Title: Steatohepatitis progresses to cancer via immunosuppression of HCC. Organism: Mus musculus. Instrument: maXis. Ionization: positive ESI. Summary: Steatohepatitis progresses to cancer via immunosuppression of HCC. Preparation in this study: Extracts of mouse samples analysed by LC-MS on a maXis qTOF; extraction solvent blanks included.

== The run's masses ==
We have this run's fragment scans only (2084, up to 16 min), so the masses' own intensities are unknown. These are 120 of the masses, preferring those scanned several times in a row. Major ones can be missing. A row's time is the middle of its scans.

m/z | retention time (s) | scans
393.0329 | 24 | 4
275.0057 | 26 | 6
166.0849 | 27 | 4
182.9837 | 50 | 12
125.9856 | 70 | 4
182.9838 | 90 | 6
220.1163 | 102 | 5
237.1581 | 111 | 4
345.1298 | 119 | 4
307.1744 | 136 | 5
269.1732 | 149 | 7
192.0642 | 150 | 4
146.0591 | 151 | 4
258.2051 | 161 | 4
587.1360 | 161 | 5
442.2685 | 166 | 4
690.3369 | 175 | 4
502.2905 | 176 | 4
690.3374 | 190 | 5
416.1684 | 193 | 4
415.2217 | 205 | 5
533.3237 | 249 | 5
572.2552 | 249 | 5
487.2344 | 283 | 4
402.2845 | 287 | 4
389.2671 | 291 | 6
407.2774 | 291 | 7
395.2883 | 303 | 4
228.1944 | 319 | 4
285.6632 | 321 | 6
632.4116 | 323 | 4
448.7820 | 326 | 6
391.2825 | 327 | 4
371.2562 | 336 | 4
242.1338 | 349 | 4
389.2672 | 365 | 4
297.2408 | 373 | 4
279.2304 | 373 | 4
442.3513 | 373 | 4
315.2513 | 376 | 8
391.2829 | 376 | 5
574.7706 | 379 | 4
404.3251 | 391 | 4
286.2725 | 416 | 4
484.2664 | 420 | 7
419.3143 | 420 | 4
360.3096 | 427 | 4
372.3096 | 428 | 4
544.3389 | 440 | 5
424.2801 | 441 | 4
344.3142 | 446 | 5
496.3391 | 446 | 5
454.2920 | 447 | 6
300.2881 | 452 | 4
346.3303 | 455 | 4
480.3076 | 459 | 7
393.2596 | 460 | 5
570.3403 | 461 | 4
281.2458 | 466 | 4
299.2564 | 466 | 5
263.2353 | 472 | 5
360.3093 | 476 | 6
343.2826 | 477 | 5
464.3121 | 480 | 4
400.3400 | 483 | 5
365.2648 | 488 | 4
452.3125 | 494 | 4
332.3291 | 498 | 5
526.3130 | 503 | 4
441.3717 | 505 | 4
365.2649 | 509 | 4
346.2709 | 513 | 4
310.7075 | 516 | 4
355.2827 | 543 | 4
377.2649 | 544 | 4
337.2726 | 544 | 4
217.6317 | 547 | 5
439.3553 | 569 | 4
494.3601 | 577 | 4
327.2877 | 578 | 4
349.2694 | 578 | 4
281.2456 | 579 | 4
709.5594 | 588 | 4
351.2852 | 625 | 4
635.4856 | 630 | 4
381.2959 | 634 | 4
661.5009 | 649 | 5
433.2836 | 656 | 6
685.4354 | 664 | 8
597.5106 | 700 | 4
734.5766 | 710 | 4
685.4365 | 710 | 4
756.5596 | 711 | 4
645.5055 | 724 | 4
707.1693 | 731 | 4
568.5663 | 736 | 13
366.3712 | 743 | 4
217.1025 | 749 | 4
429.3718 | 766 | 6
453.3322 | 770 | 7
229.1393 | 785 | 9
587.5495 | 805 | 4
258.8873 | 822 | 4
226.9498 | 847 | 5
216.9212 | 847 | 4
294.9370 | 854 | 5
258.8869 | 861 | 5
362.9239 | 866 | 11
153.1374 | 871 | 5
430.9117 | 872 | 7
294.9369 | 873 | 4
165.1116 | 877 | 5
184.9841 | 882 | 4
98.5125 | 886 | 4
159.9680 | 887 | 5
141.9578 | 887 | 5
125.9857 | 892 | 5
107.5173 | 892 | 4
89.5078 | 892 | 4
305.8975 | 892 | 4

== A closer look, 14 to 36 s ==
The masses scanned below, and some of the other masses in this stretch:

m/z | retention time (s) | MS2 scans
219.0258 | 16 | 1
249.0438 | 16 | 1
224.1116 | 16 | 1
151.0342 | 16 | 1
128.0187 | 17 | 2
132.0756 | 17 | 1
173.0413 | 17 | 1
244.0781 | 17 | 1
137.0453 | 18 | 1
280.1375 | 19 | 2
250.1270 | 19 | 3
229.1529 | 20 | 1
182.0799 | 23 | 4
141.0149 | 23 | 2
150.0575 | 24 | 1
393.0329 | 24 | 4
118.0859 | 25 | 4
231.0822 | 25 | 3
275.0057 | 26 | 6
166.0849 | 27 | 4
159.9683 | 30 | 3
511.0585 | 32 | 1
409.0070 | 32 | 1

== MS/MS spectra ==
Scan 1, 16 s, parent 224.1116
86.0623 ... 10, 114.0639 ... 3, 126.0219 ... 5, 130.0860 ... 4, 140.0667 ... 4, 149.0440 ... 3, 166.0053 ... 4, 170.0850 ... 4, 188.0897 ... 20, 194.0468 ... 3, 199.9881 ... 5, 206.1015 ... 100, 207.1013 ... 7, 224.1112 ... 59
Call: Tentative composition C8H18NO6+. This spectrum alone may not be enough to confirm it.
Peaks: 206.1015 = C8H16NO5+ | 224.1112 = C8H18NO6+ (precursor)
Candidates for C8H17NO6 [M+H]+, with the chance of each: O=CC(NCCO)C(O)C(O)C(O)CO (in silico): 6% | 3-(2-hydroxyethylamino)-6-(hydroxymethyl)oxane-2,4,5-triol, OCCNC1C(O)OC(CO)C(O)C1O: 4% | something else: 90%

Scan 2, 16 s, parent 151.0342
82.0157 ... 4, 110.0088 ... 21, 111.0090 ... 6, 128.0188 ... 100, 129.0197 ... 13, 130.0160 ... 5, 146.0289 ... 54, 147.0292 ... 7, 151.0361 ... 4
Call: Probably not a sample metabolite as such: magnesium adduct ion, MgC5H7N2O2+.

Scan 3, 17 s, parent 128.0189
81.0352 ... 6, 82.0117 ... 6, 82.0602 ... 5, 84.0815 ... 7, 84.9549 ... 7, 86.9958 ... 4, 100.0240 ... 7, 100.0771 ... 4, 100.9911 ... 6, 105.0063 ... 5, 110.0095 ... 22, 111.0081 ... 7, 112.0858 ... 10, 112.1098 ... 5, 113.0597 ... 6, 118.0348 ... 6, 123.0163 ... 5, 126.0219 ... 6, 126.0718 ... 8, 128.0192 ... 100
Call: Losses from the precursor: H2O to 110.0095, CO to 100.0240. No formula scored well. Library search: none.

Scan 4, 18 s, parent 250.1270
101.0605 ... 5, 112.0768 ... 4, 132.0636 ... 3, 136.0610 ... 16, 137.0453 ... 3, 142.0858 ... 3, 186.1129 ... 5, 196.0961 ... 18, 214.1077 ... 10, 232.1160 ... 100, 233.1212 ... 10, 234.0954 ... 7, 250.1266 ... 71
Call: C10H20NO6+; most likely C10H19NO6 as [M+H]+. No structure assigned.

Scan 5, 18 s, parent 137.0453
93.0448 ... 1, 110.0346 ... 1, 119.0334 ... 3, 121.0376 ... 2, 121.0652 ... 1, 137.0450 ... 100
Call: Losses from the precursor: HCN to 110.0346. No formula scored well. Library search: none.

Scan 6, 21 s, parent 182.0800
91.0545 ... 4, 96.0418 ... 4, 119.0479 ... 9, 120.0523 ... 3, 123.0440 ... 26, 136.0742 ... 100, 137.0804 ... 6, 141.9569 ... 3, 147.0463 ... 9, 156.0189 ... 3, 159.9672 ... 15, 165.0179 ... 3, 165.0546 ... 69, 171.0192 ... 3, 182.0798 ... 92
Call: Composition C9H12NO3+; not identified further. This scan alone may not settle the call.

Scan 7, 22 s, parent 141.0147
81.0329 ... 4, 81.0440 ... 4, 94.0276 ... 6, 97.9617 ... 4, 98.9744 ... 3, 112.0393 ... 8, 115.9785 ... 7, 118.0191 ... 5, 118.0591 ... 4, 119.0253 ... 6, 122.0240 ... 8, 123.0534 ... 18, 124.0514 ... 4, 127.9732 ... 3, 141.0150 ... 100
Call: No formula scored well. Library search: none.

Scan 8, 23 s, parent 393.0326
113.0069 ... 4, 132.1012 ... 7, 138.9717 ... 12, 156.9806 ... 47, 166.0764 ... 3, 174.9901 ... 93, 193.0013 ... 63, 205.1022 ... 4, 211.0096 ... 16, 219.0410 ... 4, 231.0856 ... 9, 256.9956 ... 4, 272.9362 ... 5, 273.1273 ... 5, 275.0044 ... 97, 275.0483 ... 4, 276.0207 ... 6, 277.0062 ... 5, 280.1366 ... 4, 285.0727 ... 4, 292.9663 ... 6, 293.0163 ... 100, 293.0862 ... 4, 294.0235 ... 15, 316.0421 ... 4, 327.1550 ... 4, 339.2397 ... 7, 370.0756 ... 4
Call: Reads as metal adduct ion.

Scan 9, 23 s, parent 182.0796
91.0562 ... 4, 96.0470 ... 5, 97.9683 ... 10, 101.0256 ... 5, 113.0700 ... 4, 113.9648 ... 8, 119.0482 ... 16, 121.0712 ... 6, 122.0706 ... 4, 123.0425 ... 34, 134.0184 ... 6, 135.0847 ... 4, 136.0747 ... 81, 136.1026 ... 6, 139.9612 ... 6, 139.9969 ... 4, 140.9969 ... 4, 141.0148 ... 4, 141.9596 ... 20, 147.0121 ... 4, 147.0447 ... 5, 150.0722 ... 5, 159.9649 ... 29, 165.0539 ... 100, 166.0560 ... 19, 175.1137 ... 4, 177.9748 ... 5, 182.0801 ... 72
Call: Losses from the precursor: NH3 to 165.0539, CH2O2 to 136.0747. No formula scored well. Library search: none.

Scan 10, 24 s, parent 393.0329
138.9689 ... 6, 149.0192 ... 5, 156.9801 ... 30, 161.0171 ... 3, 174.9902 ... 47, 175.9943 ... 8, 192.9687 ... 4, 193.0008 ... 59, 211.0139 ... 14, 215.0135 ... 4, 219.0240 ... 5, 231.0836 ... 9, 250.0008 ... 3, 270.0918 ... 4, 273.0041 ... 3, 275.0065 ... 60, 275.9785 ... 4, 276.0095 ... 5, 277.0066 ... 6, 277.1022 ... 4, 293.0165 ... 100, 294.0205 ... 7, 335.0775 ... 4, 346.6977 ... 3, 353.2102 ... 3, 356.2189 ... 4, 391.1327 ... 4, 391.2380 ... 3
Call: Reads as metal adduct ion.

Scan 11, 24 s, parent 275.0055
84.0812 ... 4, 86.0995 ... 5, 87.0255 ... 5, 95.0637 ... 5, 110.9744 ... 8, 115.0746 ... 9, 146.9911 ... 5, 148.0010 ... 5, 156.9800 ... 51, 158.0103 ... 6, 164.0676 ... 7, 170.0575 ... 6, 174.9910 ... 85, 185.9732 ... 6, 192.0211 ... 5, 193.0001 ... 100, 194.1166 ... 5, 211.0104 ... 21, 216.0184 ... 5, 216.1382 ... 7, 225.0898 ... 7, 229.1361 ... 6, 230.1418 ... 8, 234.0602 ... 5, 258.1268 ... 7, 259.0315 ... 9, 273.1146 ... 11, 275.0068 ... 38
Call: Reads as metal adduct ion.

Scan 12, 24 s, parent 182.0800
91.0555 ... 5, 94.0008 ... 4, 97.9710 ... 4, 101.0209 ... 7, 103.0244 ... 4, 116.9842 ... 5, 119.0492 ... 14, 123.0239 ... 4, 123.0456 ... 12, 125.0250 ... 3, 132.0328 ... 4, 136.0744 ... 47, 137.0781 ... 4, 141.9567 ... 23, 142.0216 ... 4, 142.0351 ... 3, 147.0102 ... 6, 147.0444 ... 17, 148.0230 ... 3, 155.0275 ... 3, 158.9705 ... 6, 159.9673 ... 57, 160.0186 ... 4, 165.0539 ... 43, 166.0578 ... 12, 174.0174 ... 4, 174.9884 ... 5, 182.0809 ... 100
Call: Composition C9H12NO3+; not identified further. This scan alone may not settle the call.

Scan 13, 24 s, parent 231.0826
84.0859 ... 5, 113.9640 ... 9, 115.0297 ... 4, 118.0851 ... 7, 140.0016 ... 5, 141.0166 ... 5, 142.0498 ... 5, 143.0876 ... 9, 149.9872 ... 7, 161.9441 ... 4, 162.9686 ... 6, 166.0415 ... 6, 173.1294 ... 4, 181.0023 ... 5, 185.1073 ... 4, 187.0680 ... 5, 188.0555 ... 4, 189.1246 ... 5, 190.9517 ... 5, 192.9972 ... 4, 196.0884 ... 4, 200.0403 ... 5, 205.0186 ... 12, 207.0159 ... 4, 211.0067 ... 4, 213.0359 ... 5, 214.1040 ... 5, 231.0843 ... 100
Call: Tentative composition C8H16NaO6+. Another ion of the same compound would help confirm this.

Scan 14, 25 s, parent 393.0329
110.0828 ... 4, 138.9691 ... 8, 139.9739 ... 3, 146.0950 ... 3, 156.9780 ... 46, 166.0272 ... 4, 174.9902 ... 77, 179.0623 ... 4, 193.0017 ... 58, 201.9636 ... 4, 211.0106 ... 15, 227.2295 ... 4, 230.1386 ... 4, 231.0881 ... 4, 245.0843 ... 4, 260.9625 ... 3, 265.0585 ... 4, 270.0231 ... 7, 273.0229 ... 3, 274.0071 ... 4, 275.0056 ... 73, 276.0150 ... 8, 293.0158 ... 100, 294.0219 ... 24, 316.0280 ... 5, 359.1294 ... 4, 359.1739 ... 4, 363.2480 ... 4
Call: Reads as metal adduct ion.

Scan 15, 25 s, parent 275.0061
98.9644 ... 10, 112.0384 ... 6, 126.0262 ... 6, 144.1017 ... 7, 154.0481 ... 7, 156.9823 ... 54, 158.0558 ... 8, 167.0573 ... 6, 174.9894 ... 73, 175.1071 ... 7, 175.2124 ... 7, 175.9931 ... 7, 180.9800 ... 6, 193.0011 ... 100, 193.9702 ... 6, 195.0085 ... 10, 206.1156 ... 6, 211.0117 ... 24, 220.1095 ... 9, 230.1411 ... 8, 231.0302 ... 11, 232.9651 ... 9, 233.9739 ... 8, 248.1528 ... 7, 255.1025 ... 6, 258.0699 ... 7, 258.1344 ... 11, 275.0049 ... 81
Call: Reads as metal adduct ion. This scan alone may not settle the call.

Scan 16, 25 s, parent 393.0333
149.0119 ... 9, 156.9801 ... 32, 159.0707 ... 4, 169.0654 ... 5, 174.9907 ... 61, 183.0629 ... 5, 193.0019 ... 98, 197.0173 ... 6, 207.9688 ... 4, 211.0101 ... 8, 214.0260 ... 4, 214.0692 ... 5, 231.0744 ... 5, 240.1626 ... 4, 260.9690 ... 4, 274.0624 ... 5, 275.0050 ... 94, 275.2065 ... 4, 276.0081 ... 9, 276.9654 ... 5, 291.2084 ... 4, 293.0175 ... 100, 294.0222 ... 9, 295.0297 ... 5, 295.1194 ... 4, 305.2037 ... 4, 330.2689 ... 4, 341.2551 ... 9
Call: Reads as metal adduct ion.

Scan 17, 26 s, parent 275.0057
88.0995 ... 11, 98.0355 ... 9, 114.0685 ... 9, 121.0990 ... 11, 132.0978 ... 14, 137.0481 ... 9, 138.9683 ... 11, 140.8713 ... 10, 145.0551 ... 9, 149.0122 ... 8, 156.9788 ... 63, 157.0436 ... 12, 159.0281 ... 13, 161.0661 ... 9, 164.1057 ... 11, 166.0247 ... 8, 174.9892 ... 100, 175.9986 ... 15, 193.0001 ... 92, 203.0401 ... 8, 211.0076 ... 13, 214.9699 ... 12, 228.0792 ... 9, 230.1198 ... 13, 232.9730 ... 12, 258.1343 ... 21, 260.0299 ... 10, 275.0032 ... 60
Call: Reads as metal adduct ion. This scan alone may not settle the call.

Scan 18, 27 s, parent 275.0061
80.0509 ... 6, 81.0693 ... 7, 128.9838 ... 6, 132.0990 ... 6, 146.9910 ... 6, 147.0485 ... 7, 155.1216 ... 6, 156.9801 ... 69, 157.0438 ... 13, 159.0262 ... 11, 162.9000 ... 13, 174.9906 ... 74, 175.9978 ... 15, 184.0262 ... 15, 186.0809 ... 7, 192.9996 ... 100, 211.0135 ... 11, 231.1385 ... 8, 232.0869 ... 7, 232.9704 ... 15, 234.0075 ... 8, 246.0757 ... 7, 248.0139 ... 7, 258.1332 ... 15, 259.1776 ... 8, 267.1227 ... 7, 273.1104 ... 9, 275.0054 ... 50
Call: Reads as metal adduct ion. This scan alone may not settle the call.

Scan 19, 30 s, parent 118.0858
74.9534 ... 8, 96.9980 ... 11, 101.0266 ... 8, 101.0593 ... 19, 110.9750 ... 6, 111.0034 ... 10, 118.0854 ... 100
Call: Composition C5H12NO2+; not identified further.

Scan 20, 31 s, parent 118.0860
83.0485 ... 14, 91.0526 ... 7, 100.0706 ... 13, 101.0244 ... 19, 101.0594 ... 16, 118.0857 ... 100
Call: Composition C5H12NO2+; not identified further. This scan alone may not settle the call.

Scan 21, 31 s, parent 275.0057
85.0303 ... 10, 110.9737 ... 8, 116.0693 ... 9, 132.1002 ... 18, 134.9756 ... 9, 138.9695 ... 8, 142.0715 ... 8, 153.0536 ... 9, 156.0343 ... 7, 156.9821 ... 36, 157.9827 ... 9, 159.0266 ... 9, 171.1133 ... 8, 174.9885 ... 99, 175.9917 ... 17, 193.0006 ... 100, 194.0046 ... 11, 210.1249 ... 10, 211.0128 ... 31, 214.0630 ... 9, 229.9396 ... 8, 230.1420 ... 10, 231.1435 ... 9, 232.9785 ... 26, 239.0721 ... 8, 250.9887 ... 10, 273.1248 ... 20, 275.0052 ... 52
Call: Reads as metal adduct ion. This scan alone may not settle the call.

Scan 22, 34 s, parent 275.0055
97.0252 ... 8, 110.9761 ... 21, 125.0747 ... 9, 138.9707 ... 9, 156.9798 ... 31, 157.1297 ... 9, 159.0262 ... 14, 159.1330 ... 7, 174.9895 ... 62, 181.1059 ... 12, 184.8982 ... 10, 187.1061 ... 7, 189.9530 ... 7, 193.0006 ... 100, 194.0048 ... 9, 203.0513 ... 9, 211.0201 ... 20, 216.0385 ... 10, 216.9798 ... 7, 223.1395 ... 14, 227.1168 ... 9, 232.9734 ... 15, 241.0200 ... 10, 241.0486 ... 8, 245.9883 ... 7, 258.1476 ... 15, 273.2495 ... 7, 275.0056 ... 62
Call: Reads as metal adduct ion. This scan alone may not settle the call.

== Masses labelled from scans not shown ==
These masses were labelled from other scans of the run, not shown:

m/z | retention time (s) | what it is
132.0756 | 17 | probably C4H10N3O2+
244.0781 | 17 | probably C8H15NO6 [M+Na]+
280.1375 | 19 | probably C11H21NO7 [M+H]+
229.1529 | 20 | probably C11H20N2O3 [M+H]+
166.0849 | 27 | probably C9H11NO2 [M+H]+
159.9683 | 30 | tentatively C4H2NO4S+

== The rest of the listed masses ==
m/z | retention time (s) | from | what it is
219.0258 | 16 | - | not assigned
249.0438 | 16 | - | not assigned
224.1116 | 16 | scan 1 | tentatively C8H18NO6+
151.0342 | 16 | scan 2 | probably a magnesium adduct ion
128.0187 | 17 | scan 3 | not assigned
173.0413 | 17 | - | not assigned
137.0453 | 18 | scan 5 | not assigned
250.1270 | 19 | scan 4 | probably C10H19NO6 [M+H]+
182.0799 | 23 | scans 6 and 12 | probably C9H12NO3+
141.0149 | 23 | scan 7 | not assigned
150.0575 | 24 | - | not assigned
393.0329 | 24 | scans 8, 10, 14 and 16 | probably a metal adduct ion
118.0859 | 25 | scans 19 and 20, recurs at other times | probably C5H12NO2+ (perhaps background, or a peak's tail)
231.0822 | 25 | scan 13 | tentatively C8H16NaO6+
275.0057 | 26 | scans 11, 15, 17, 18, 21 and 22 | probably a metal adduct ion
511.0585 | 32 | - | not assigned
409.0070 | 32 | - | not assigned